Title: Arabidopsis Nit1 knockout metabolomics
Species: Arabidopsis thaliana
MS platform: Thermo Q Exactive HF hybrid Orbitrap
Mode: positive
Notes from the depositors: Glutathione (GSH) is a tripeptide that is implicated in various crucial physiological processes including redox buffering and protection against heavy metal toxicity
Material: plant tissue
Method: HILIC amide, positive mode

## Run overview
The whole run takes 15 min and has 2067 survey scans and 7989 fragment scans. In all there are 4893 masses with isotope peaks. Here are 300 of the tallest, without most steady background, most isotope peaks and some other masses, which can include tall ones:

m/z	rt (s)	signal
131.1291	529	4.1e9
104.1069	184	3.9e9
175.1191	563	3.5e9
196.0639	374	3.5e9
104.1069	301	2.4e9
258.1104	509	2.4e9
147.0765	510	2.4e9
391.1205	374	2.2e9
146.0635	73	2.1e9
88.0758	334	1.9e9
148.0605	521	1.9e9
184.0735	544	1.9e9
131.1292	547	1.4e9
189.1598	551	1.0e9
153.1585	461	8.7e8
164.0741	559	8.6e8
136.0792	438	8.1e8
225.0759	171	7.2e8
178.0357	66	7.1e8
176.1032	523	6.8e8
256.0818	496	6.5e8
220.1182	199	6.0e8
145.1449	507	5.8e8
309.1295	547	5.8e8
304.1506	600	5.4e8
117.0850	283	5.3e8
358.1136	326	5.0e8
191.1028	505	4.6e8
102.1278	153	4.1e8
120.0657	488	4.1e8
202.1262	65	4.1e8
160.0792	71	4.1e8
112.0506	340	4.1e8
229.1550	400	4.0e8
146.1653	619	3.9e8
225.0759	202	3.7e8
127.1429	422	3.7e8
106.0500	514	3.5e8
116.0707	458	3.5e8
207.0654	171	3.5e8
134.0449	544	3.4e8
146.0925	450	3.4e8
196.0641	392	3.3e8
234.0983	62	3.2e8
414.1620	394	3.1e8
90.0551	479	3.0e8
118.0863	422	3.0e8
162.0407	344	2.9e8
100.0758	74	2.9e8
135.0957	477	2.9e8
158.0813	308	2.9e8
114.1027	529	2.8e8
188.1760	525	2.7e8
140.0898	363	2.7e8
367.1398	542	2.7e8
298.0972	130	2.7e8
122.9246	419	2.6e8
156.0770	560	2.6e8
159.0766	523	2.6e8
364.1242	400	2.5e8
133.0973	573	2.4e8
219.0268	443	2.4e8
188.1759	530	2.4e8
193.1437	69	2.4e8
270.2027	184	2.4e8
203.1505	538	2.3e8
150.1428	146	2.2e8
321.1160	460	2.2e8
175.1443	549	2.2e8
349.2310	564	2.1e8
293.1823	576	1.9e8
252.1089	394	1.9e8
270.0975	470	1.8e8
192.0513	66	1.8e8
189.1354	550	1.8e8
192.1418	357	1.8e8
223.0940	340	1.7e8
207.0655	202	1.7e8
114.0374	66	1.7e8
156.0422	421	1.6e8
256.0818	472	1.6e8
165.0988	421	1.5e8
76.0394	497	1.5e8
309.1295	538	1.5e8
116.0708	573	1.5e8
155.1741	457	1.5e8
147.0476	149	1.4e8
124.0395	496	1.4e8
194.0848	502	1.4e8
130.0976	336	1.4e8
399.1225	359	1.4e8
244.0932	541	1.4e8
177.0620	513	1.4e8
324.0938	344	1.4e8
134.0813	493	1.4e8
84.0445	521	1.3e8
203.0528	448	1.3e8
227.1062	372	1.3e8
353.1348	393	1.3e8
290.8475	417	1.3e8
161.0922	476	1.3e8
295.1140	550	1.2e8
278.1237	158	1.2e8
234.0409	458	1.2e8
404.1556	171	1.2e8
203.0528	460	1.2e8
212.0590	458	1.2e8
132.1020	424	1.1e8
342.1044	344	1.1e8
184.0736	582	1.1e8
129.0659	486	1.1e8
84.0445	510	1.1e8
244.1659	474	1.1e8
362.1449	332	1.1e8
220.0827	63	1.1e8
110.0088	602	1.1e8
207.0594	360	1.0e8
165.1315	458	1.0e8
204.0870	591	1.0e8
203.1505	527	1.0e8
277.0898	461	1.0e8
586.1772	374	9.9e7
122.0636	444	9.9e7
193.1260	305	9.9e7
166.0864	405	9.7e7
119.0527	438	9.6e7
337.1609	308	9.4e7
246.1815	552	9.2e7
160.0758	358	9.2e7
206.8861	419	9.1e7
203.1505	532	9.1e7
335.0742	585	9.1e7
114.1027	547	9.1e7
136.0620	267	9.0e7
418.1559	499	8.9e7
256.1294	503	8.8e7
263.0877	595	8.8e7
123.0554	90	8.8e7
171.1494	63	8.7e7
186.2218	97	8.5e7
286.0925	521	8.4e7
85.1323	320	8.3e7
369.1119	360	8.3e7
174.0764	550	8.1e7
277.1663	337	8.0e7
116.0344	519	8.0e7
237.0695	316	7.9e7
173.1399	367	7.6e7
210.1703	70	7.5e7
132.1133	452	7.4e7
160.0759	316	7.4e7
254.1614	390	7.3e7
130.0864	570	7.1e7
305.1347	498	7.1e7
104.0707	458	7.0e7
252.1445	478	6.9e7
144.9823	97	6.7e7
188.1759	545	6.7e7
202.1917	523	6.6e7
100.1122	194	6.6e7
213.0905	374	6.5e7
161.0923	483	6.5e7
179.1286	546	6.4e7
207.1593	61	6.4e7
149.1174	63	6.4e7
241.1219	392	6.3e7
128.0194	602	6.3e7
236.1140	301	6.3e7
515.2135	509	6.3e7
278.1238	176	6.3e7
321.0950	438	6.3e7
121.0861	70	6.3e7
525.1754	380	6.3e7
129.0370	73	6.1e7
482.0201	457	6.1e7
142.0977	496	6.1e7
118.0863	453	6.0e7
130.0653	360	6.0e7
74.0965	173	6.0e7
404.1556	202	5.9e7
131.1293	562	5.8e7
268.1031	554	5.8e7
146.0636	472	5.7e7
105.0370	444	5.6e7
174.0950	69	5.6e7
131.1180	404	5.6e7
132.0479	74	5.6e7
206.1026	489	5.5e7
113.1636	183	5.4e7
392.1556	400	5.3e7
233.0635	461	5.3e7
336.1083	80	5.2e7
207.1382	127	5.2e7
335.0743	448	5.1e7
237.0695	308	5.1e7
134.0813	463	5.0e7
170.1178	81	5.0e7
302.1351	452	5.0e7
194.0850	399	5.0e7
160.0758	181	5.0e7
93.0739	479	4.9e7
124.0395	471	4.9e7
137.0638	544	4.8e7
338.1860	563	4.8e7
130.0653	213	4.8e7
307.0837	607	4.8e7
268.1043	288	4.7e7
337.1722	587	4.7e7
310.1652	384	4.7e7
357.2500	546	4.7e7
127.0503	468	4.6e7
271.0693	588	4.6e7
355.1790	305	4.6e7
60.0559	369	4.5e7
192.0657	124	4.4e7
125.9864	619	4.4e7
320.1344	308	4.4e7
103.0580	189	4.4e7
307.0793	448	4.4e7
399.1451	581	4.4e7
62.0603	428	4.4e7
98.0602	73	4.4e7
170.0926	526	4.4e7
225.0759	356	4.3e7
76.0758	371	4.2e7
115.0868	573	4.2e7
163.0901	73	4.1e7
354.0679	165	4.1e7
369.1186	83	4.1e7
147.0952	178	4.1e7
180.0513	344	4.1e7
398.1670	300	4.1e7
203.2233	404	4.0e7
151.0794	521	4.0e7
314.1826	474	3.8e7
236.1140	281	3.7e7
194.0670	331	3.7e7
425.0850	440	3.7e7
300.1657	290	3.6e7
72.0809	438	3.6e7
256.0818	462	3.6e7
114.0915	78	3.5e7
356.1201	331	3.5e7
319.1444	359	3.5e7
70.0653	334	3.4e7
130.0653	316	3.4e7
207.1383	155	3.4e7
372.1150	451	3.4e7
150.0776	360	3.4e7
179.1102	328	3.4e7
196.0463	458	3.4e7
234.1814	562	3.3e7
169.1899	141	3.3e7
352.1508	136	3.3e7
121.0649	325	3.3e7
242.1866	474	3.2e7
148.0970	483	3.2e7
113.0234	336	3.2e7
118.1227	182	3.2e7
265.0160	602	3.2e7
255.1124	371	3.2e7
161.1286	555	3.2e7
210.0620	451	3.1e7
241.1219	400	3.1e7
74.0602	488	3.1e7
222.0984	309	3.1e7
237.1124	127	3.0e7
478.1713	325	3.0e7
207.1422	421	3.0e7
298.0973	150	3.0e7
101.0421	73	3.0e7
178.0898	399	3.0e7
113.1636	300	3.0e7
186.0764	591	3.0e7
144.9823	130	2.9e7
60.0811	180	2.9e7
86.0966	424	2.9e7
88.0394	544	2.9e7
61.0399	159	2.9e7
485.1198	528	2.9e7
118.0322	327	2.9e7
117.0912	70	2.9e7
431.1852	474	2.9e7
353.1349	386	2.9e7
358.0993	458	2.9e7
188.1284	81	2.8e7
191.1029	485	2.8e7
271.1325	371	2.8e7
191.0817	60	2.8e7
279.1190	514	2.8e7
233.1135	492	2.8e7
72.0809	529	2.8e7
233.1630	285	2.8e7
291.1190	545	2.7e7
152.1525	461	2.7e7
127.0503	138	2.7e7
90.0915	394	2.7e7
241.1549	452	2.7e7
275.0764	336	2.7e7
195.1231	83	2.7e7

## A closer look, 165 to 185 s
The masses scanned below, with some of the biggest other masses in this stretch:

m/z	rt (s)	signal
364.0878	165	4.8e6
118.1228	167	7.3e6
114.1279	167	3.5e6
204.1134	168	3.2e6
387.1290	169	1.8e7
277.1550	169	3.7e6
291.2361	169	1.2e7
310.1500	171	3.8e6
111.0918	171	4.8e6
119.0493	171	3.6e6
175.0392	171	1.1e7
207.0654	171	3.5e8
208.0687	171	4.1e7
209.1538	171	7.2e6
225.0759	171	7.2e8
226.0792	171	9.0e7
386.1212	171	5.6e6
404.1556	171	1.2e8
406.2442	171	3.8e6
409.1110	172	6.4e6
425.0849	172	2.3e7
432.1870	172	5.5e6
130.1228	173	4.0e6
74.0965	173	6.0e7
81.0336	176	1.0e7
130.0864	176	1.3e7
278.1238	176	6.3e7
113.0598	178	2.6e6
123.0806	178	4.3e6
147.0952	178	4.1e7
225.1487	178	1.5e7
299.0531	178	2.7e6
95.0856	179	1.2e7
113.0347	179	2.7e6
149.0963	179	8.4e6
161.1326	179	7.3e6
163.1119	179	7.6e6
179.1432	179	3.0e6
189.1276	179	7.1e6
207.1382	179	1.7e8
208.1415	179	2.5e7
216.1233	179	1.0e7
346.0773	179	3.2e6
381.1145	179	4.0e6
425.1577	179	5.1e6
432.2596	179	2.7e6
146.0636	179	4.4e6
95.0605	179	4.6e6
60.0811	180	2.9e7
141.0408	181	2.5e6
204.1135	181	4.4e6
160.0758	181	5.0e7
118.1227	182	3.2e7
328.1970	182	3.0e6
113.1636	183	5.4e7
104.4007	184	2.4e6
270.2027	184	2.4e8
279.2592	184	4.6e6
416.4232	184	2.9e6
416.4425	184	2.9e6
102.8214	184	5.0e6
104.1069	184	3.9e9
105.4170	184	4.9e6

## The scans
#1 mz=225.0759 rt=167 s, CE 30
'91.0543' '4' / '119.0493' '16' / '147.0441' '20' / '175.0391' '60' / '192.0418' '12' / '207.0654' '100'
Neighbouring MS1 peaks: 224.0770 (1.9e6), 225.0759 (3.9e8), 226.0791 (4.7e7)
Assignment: Level 2: Sinapic acid | C11H12O5 | [M+H]+ | c1(C=CC(=O)O)cc(OC)c(O)c(OC)c1 No standard was run, so an isomer is possible.
Assigned peaks:
91.0543 C7H7+ benzyl/tropylium
119.0493 C8H7O+ loss of C3H6O4
147.0441 C9H7O2+ coumaroyl acylium
175.0391 C10H7O3+
192.0418 C10H8O4+•
207.0654 C11H11O4+ loss of H2O

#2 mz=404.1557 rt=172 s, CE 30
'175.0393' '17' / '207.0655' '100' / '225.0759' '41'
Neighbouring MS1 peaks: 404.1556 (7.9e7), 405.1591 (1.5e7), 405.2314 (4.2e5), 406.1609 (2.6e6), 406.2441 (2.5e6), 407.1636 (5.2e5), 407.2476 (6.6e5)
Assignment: Tentatively Sinapic acid O-glucoside, COc1cc(C=CC(=O)O)cc(OC)c1OC1OC(CO)C(O)C(O)C1O or a related isomer (C17H22O10, [M+NH4]+). Confidence 0.52. Class: Organooxygen compounds.
Assigned peaks:
175.0393 C10H7O3+
207.0655 C11H11O4+ loss of C6H15NO6
225.0759 C11H13O5+ loss of C6H13NO5
Structure candidates for C17H22O10 [M+NH4]+, most likely first:
0.38 Sinapic acid O-glucoside, COc1cc(C=CC(=O)O)cc(OC)c1OC1OC(CO)C(O)C(O)C1O
0.38 Sinapoylhexoside, COc1cc(C=CC(=O)OC2OC(CO)C(O)C(O)C2O)cc(OC)c1O
0.24 something else

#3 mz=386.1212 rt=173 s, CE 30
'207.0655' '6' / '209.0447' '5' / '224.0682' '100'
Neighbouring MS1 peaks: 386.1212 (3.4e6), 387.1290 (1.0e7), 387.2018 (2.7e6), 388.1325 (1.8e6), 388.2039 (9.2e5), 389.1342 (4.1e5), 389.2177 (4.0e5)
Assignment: Tentative formulas, best first: C13H25NO10P+ 0.55; C18H21NNaO7+ 0.36. Assuming C13H25NO10P+: peaks explained: 224.0682 C7H15NO5P+, 209.0447 C10H9O5+, 207.0655 C11H11O4+. Mass differences fit C6H10O5 to 224.0682.

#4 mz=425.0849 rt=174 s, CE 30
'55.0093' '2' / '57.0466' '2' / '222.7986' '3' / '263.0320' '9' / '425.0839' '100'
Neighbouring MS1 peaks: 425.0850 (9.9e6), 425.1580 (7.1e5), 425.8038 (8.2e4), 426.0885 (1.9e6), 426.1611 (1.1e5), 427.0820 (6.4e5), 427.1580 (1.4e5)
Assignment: Comes out with scan 2, and together they fit one molecule, C17H22O10, as [M+NH4]+ there and [M+K]+ here. Tentatively Sinapic acid O-glucoside, COc1cc(C=CC(=O)O)cc(OC)c1OC1OC(CO)C(O)C(O)C1O or a related isomer (C17H22O10, [M+K]+). Confidence 0.52. Class: Organooxygen compounds. This ion alone may not settle the call.
Assigned peaks:
263.0320 C11H12KO5+ loss of C6H10O5
425.0839 precursor

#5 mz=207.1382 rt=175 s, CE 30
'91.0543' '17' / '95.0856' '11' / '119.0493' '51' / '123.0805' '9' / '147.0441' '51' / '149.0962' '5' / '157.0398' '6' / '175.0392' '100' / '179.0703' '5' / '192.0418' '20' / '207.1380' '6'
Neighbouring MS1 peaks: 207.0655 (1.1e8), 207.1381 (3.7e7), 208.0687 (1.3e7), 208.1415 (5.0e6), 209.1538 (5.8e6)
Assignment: Tentative composition C13H19O2+. Much of the strong signal is not assigned to this ion. The spectrum may be mixed.

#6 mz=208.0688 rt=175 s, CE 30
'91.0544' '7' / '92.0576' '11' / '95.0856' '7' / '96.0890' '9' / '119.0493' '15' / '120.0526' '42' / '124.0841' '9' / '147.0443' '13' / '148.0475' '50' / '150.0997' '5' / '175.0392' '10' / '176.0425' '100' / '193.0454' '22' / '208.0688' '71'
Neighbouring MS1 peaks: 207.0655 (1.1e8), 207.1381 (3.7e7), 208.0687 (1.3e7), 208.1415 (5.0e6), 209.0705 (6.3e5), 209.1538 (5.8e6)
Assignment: Composition C11H11O4+; not identified further. The selected precursor is its M+1 isotope peak.

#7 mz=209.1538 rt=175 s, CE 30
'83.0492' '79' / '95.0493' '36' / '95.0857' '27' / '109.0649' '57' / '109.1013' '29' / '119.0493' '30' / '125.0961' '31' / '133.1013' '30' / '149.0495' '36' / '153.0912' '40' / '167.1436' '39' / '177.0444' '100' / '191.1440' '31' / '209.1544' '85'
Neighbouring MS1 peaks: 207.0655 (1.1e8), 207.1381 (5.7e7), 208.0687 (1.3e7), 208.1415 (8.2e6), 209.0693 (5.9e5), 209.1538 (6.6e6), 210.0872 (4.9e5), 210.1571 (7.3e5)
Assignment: Ion C13H21O2+, likely [M+H]+ of C13H20O2; structure open. Confidence 0.85.
Assigned peaks:
83.0492 C5H7O+ loss of C8H14O
95.0493 C6H7O+ loss of C7H14O
95.0857 C7H11+ loss of C6H10O2
109.0649 C7H9O+ loss of C6H12O
109.1013 C8H13+ loss of C5H8O2
125.0961 C8H13O+ loss of C5H8O
133.1013 C10H13+ loss of C3H8O2
153.0912 C9H13O2+ loss of C4H8
167.1436 C11H19O+ loss of C2H2O
191.1440 C13H19O+ loss of H2O
209.1544 precursor
Structure candidates for C13H20O2 [M+H]+, most likely first:
0.08 3,5,5-trimethyl-4-(3-oxobutyl)cyclohex-2-en-1-one, CC(=O)CCC1C(C)=CC(=O)CC1(C)C
0.03 CC(=O)C=CC12OC1(C)CCCC2(C)C
0.89 something else

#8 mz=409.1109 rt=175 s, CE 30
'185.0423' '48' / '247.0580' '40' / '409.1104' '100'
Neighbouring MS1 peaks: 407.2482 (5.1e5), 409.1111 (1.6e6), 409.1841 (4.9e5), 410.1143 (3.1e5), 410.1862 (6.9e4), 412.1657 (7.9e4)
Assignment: Appears at about the same time as scan 2, and the two masses fit one molecule, C17H22O10, as [M+NH4]+ there and [M+Na]+ here. Going by this scan only: Tentatively Sinapoylhexoside, COc1cc(C=CC(=O)OC2OC(CO)C(O)C(O)C2O)cc(OC)c1O or a related isomer (C17H22O10, [M+Na]+). Confidence 0.64.
Assigned peaks:
185.0423 C6H10NaO5+
247.0580 C11H12NaO5+ loss of C6H10O5
409.1104 precursor
Structure candidates for C17H22O10 [M+Na]+, most likely first:
0.13 Sinapoylhexoside, COc1cc(C=CC(=O)OC2OC(CO)C(O)C(O)C2O)cc(OC)c1O
0.07 Sinapic acid O-glucoside, COc1cc(C=CC(=O)O)cc(OC)c1OC1OC(CO)C(O)C(O)C1O
0.80 something else

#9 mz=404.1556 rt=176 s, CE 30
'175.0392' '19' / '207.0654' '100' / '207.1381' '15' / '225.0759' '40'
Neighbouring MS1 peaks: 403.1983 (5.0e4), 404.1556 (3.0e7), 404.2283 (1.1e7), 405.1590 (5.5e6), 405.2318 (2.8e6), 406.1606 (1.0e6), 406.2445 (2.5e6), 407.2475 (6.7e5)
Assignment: Tentatively Sinapic acid O-glucoside, COc1cc(C=CC(=O)O)cc(OC)c1OC1OC(CO)C(O)C(O)C1O or a related isomer (C17H22O10, [M+NH4]+). Confidence 0.52. Class: Organooxygen compounds.
Assigned peaks:
175.0392 C10H7O3+
207.0654 C11H11O4+ loss of C6H15NO6
207.1381 C13H19O2+ loss of C4H7NO8
225.0759 C11H13O5+ loss of C6H13NO5
Structure candidates for C17H22O10 [M+NH4]+, most likely first:
0.38 Sinapic acid O-glucoside, COc1cc(C=CC(=O)O)cc(OC)c1OC1OC(CO)C(O)C(O)C1O
0.38 Sinapoylhexoside, COc1cc(C=CC(=O)OC2OC(CO)C(O)C(O)C2O)cc(OC)c1O
0.24 something else

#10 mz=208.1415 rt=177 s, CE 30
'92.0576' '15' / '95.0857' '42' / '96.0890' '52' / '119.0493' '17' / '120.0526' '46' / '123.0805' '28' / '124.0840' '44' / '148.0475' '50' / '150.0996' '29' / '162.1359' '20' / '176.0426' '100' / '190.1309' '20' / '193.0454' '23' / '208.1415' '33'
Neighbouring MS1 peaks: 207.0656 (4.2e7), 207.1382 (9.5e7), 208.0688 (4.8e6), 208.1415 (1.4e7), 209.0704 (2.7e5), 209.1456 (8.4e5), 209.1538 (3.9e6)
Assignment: Composition C13H19O2+; not identified further. The selected precursor is its M+1 isotope peak.

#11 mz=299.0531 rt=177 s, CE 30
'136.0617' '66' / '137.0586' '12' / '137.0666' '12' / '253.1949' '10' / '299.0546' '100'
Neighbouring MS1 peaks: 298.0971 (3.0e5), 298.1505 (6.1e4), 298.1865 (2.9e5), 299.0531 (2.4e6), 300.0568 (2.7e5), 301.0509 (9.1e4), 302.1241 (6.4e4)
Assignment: Composition C11H16KO7+; not identified further. This ion alone may not settle the call.

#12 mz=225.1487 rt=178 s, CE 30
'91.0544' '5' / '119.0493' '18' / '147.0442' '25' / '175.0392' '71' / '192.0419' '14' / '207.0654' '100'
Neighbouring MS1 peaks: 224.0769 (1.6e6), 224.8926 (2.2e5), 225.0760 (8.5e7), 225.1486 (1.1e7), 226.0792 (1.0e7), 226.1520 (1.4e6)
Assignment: Composition C13H21O3+; not identified further. This ion alone may not settle the call. Much of the strong signal is not assigned to this ion. The spectrum may be mixed.

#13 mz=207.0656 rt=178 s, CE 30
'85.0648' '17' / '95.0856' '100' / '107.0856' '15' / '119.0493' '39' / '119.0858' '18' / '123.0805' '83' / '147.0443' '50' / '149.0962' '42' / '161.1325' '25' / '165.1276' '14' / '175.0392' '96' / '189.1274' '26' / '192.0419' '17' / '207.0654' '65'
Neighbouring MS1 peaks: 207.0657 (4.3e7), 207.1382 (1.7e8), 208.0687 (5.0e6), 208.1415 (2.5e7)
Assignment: Appears at about the same time as scan 1, and the two masses fit one molecule, C11H12O5, as [M+H]+ there and [M+H-H2O]+ here. The ion is then C11H11O4+.
Assigned peaks:
107.0856 C8H11+ loss of C3O4
119.0493 C8H7O+ loss of C3H4O3
119.0858 C9H11+ loss of C2O4
123.0805 C8H11O+ loss of C3O3
147.0443 C9H7O2+ loss of C2H4O2
175.0392 C10H7O3+ loss of CH4O
192.0419 C10H8O4+•
207.0654 precursor

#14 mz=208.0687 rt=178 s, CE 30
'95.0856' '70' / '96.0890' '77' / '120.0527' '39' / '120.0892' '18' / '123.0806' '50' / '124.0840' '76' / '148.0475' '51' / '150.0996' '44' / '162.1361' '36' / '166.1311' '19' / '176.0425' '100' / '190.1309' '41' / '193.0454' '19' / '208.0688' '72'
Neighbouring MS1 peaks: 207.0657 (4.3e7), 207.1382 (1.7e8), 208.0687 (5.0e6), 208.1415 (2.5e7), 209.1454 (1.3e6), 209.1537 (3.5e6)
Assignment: Composition C11H11O4+; not identified further. The selected precursor is its M+1 isotope peak. The spectrum may be mixed.

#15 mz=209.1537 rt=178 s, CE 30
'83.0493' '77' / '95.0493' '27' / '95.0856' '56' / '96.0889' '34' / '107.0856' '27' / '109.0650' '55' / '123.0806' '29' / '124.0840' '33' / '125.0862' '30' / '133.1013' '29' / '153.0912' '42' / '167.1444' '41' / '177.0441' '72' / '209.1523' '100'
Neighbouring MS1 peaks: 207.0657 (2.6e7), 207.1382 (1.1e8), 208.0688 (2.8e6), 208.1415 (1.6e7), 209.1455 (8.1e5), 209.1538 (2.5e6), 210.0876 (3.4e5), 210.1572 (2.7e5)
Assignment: Mass differences fit C4H8 to 153.0912. Fragments with one fitting formula: 153.0912 C9H13O2+, 133.1013 C10H13+, 123.0806 C8H11O+, 109.0650 C7H9O+, 107.0856 C8H11+, 95.0856 C7H11+, 95.0493 C6H7O+, 83.0493 C5H7O+.

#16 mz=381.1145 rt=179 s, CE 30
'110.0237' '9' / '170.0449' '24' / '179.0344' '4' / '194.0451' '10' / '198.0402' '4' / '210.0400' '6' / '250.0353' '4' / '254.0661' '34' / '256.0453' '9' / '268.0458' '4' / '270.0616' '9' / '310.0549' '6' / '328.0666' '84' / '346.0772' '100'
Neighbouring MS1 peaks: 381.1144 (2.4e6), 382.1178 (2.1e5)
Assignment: Ion C13H21N2O11+, likely [M+NH4]+ of C13H17NO11; structure open. Confidence 0.81.
Assigned peaks:
110.0237 C5H4NO2+
170.0449 C7H8NO4+
179.0344 C9H7O4+
194.0451 C9H8NO4+
198.0402 C8H8NO5+ loss of C5H13NO6
250.0353 C11H8NO6+
254.0661 C11H12NO6+
256.0453 C10H10NO7+
268.0458 C11H10NO7+
270.0616 C11H12NO7+
328.0666 C13H14NO9+ loss of 2 H2O + NH3
346.0772 C13H16NO10+ loss of H2O + NH3

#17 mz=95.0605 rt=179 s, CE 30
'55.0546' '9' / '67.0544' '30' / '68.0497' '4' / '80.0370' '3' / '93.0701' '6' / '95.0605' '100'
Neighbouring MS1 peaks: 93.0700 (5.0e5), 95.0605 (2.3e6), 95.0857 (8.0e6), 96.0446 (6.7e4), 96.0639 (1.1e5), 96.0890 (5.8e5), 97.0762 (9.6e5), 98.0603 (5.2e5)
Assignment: Ion C5H7N2+, likely [M+H]+ of C5H6N2; structure open. The spectrum may be mixed.

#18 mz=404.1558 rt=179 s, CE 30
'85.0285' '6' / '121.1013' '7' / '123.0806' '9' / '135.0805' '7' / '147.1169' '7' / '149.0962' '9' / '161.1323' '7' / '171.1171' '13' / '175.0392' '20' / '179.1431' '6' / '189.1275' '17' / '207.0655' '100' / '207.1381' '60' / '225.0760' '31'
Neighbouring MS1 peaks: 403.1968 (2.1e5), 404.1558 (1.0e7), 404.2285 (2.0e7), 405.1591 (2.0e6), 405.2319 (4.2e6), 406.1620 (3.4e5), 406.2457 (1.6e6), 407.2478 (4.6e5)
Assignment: Tentatively Sinapic acid O-glucoside, COc1cc(C=CC(=O)O)cc(OC)c1OC1OC(CO)C(O)C(O)C1O or a related isomer (C17H22O10, [M+NH4]+). Confidence 0.52. The spectrum may be mixed.
Assigned peaks:
85.0285 C4H5O2+
121.1013 C9H13+
123.0806 C8H11O+
135.0805 C9H11O+
147.1169 C11H15+
149.0962 C10H13O+
161.1323 C12H17+
171.1171 C13H15+
175.0392 C10H7O3+
179.1431 C12H19O+
189.1275 C13H17O+
207.0655 C11H11O4+ loss of C6H15NO6
207.1381 C13H19O2+ loss of C4H7NO8
225.0760 C11H13O5+ loss of C6H13NO5
Structure candidates for C17H22O10 [M+NH4]+, most likely first:
0.38 Sinapic acid O-glucoside, COc1cc(C=CC(=O)O)cc(OC)c1OC1OC(CO)C(O)C(O)C1O
0.17 Sinapoylhexoside, COc1cc(C=CC(=O)OC2OC(CO)C(O)C(O)C2O)cc(OC)c1O
0.45 something else

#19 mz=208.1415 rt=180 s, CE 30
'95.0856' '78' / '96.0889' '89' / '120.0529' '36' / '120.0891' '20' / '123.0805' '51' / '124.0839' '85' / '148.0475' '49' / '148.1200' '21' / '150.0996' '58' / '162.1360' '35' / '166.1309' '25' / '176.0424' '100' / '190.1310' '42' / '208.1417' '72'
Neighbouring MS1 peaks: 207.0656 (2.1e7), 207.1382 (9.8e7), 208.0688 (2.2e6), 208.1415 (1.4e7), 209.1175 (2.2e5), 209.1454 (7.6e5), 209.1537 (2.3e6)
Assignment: Composition C13H19O2+; not identified further. The selected precursor is its M+1 isotope peak.

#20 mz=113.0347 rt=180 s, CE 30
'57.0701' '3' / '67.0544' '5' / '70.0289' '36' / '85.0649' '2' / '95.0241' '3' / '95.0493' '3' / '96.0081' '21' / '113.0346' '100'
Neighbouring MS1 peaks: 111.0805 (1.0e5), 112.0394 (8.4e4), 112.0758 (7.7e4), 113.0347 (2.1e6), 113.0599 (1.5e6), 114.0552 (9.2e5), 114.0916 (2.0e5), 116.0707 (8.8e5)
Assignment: [M+H]+ of C4H4N2O2, probably Uracil, O=c1cc[nH]c(=O)[nH]1. Confidence 0.80. Class: Diazines.
Assigned peaks:
70.0289 C3H4NO+ loss of HNCO
95.0241 C4H3N2O+ loss of H2O
96.0081 C4H2NO2+ loss of NH3
113.0346 precursor
Structure candidates for C4H4N2O2 [M+H]+, most likely first:
0.80 Uracil, O=c1cc[nH]c(=O)[nH]1
0.20 something else

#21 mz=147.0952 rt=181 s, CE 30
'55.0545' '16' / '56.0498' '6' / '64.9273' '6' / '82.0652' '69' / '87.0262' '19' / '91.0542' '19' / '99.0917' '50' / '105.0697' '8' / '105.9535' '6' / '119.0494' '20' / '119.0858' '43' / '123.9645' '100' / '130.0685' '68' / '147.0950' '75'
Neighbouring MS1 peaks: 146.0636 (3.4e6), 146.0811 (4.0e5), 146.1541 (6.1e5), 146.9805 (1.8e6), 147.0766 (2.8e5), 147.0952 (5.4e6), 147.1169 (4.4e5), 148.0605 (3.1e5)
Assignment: Ion C6H15N2S+, likely [M+H]+ of C6H14N2S; structure open. Confidence 0.83.
Assigned peaks:
55.0545 C4H7+ loss of C2H8N2S
56.0498 C3H6N+ loss of C3H9NS
82.0652 C5H8N+
87.0262 C4H7S+ loss of C2H8N2
99.0917 C5H11N2+ loss of CH4S
130.0685 C6H12NS+ loss of NH3
147.0950 precursor
Structure candidates for C6H14N2S [M+H]+, most likely first:
0.16 5-methylsulfanylpentanimidamide, CSCCCCC(=N)N
0.04 4-methylsulfanylpiperidin-1-amine, CSC1CCN(N)CC1
0.80 something else

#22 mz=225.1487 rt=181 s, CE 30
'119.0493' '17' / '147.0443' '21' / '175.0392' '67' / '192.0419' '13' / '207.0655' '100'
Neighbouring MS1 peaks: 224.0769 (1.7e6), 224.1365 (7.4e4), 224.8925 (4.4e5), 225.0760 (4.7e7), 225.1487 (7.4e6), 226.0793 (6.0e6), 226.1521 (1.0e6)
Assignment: Composition C13H21O3+; not identified further. This ion alone may not settle the call. Much of the strong signal is not assigned to this ion. The spectrum may be mixed.

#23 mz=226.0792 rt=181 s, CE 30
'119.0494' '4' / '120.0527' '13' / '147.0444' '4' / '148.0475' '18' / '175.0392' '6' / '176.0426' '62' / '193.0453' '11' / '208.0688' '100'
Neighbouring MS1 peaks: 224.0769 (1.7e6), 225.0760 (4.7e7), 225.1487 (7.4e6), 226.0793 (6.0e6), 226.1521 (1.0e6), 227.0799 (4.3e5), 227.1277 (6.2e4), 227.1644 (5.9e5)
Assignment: Composition C11H13O5+; not identified further. The selected precursor is its M+1 isotope peak.

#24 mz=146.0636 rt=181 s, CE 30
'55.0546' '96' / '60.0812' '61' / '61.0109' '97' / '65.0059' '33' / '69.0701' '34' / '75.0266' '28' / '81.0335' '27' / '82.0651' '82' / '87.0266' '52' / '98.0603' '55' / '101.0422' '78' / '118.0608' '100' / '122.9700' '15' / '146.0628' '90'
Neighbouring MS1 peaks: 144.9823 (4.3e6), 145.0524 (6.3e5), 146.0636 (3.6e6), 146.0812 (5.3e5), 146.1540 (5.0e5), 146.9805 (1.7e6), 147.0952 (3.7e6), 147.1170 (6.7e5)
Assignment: Composition C6H12NOS+; not identified further. Confidence 0.98.
Assigned peaks:
55.0546 C4H7+ loss of C2H5NOS
60.0812 C3H10N+ loss of C3H2OS
61.0109 C2H5S+ loss of C4H7NO
65.0059 CH5OS+ loss of C5H7N
69.0701 C5H9+ loss of CH3NOS
75.0266 C3H7S+ loss of C3H5NO
81.0335 C5H5O+
82.0651 C5H8N+ loss of CH4OS
87.0266 C4H7S+ loss of C2H5NO
98.0603 C5H8NO+ loss of CH4S
101.0422 C5H9S+ loss of CH3NO
146.0628 precursor

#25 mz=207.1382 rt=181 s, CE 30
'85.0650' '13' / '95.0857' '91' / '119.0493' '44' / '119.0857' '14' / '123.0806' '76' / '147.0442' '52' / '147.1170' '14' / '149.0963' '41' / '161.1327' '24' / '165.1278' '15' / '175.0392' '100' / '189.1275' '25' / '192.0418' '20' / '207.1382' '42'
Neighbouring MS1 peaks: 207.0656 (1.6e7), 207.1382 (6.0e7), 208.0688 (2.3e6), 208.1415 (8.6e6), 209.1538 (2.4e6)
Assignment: Composition C13H19O2+; not identified further. Confidence 1.00.
Assigned peaks:
85.0650 C5H9O+ loss of C8H10O
95.0857 C7H11+ loss of C6H8O2
119.0493 C8H7O+ loss of C5H12O
119.0857 C9H11+ loss of C4H8O2
123.0806 C8H11O+ loss of C5H8O
147.1170 C11H15+ loss of C2H4O2
149.0963 C10H13O+ loss of C3H6O
161.1327 C12H17+ loss of CH2O2
165.1278 C11H17O+ loss of C2H2O
189.1275 C13H17O+ loss of H2O
207.1382 precursor

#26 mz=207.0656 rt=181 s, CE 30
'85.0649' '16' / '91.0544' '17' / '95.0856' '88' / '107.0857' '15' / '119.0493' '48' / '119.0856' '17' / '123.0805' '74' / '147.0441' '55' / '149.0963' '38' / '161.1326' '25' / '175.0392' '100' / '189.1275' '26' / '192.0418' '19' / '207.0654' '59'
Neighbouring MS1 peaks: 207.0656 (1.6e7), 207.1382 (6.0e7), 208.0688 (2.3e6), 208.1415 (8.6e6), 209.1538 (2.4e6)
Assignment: This mass peaks at the same time as that of scan 1, and the two masses fit one molecule, C11H12O5, as [M+H]+ there and [M+H-H2O]+ here. [M+H-H2O]+ of C11H12O5; probably Sinapic acid, COc1cc(C=CC(=O)O)cc(OC)c1O or a near isomer. Confidence 0.89. The spectrum may be mixed.
Assigned peaks:
91.0544 C7H7+ loss of C4H4O4
107.0857 C8H11+ loss of C3O4
119.0493 C8H7O+ loss of C3H4O3
119.0856 C9H11+ loss of C2O4
123.0805 C8H11O+ loss of C3O3
147.0441 C9H7O2+ loss of C2H4O2
175.0392 C10H7O3+ loss of CH4O
192.0418 C10H8O4+•
207.0654 precursor
Structure candidates for C11H12O5 [M+H-H2O]+, most likely first:
0.40 Sinapic acid, COc1cc(C=CC(=O)O)cc(OC)c1O
0.60 something else

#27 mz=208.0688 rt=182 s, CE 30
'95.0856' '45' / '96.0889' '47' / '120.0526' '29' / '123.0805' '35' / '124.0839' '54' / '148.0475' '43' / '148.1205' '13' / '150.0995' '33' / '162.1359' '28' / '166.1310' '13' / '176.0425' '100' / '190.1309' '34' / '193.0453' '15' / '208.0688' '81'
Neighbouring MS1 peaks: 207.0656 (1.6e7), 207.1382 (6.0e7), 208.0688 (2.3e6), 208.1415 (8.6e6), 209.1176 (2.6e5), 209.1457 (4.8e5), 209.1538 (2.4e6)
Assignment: Composition C11H11O4+; not identified further. The selected precursor is its M+1 isotope peak. The spectrum may be mixed.

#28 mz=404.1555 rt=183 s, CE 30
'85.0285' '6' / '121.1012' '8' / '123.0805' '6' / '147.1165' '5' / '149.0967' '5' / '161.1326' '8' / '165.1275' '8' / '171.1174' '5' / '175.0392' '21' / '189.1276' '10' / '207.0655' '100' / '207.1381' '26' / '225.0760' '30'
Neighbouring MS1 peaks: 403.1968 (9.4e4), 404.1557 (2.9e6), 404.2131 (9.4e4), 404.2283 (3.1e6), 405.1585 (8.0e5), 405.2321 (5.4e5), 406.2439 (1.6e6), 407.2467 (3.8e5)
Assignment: [M+NH4]+ of C17H22O10; probably Sinapoylhexoside, COc1cc(C=CC(=O)OC2OC(CO)C(O)C(O)C2O)cc(OC)c1O or a near isomer. Confidence 0.80. Class: Cinnamic acids and derivatives. The spectrum may be mixed.
Assigned peaks:
85.0285 C4H5O2+
121.1012 C9H13+
123.0805 C8H11O+
147.1165 C11H15+
149.0967 C10H13O+
161.1326 C12H17+
165.1275 C11H17O+
171.1174 C13H15+
175.0392 C10H7O3+
189.1276 C13H17O+
207.0655 C11H11O4+ loss of C6H15NO6
207.1381 C13H19O2+ loss of C4H7NO8
225.0760 C11H13O5+ loss of C6H13NO5
Structure candidates for C17H22O10 [M+NH4]+, most likely first:
0.24 Sinapoylhexoside, COc1cc(C=CC(=O)OC2OC(CO)C(O)C(O)C2O)cc(OC)c1O
0.06 COc1cc(C=CC(=O)OC2C(O)C(O)OC(CO)C2O)cc(OC)c1O
0.04 COc1cc(C=CC(=O)OCC2OC(O)C(O)C(O)C2O)cc(OC)c1O
0.04 COc1cc(C=CC(=O)OC2C(CO)OC(O)C(O)C2O)cc(OC)c1O
0.04 Sinapic acid O-glucoside, COc1cc(C=CC(=O)O)cc(OC)c1OC1OC(CO)C(O)C(O)C1O
0.58 something else

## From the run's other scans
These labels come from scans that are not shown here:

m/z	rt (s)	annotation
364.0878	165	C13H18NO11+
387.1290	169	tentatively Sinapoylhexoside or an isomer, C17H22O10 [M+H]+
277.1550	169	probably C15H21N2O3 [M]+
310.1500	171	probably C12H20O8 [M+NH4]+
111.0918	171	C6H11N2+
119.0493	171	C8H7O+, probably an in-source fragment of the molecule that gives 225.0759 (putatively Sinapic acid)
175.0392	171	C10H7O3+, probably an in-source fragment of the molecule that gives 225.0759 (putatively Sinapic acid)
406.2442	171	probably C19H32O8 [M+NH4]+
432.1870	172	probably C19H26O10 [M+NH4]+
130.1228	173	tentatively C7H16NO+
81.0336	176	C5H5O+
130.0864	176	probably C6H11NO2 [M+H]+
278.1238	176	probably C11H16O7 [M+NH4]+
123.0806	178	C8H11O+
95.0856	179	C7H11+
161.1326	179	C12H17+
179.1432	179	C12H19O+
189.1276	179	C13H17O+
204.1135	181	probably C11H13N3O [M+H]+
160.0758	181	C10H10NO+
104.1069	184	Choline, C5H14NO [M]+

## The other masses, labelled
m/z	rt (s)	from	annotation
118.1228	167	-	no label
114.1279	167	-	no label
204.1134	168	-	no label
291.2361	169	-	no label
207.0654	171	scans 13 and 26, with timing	probably [M+H-H2O]+ of the molecule that gives 225.0759 (putatively Sinapic acid)
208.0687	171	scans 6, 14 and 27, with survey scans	probably an isotope peak of 207.0654
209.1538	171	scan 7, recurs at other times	probably C13H20O2 [M+H]+ (perhaps background, or a peak's tail)
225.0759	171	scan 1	putatively Sinapic acid, C11H12O5 [M+H]+
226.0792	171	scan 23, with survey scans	probably an isotope peak of 225.0759
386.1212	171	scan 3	no label
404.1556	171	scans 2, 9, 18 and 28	likely Sinapoylhexoside or an isomer, C17H22O10 [M+NH4]+ (the spectrum may be mixed)
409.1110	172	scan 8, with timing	probably [M+Na]+ of the molecule that gives 404.1556 (likely Sinapoylhexoside or an isomer)
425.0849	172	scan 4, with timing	tentatively Sinapic acid O-glucoside or an isomer, C17H22O10 [M+K]+, though it may just be [M+K]+ of the molecule that gives 404.1556 (likely Sinapoylhexoside or an isomer)
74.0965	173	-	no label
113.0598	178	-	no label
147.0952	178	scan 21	probably C6H14N2S [M+H]+
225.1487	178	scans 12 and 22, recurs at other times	probably C13H21O3+ (the spectrum may be mixed) (perhaps background, or a peak's tail)
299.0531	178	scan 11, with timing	probably [M+K]+ of the molecule that gives 278.1238 (C11H16O7)
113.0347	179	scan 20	likely Uracil, C4H4N2O2 [M+H]+
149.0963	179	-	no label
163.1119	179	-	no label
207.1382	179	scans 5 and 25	tentatively C13H19O2+ (the spectrum may be mixed)
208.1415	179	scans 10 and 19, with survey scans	probably an isotope peak of 207.1382
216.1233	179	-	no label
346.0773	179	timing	probably [M+H-H2O]+ of the molecule that gives 381.1145 (C13H17NO11)
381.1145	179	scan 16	probably C13H17NO11 [M+NH4]+
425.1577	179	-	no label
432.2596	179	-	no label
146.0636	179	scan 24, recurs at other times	C6H12NOS+ (perhaps background, or a peak's tail)
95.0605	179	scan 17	probably C5H6N2 [M+H]+ (the spectrum may be mixed)
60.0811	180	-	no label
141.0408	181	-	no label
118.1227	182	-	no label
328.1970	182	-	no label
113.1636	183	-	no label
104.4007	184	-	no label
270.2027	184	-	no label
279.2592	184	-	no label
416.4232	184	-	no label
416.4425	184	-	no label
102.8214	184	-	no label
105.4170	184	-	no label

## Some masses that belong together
- At 171 s, 4 masses probably come from one molecule, putatively Sinapic acid (C11H12O5): 225.0759 [M+H]+, 207.0654 [M+H-H2O]+, 119.0493 fragment and 175.0392 fragment.
- At 171 s, 2 masses probably come from one molecule, likely Sinapoylhexoside or an isomer (C17H22O10): 404.1556 [M+NH4]+ and 409.1110 [M+Na]+.
- At 176 s, 2 masses probably come from one molecule, C11H16O7: 278.1238 [M+NH4]+ and 299.0531 [M+K]+.
- At 179 s, 2 masses probably come from one molecule, C13H17NO11: 381.1145 [M+NH4]+ and 346.0773 [M+H-H2O]+.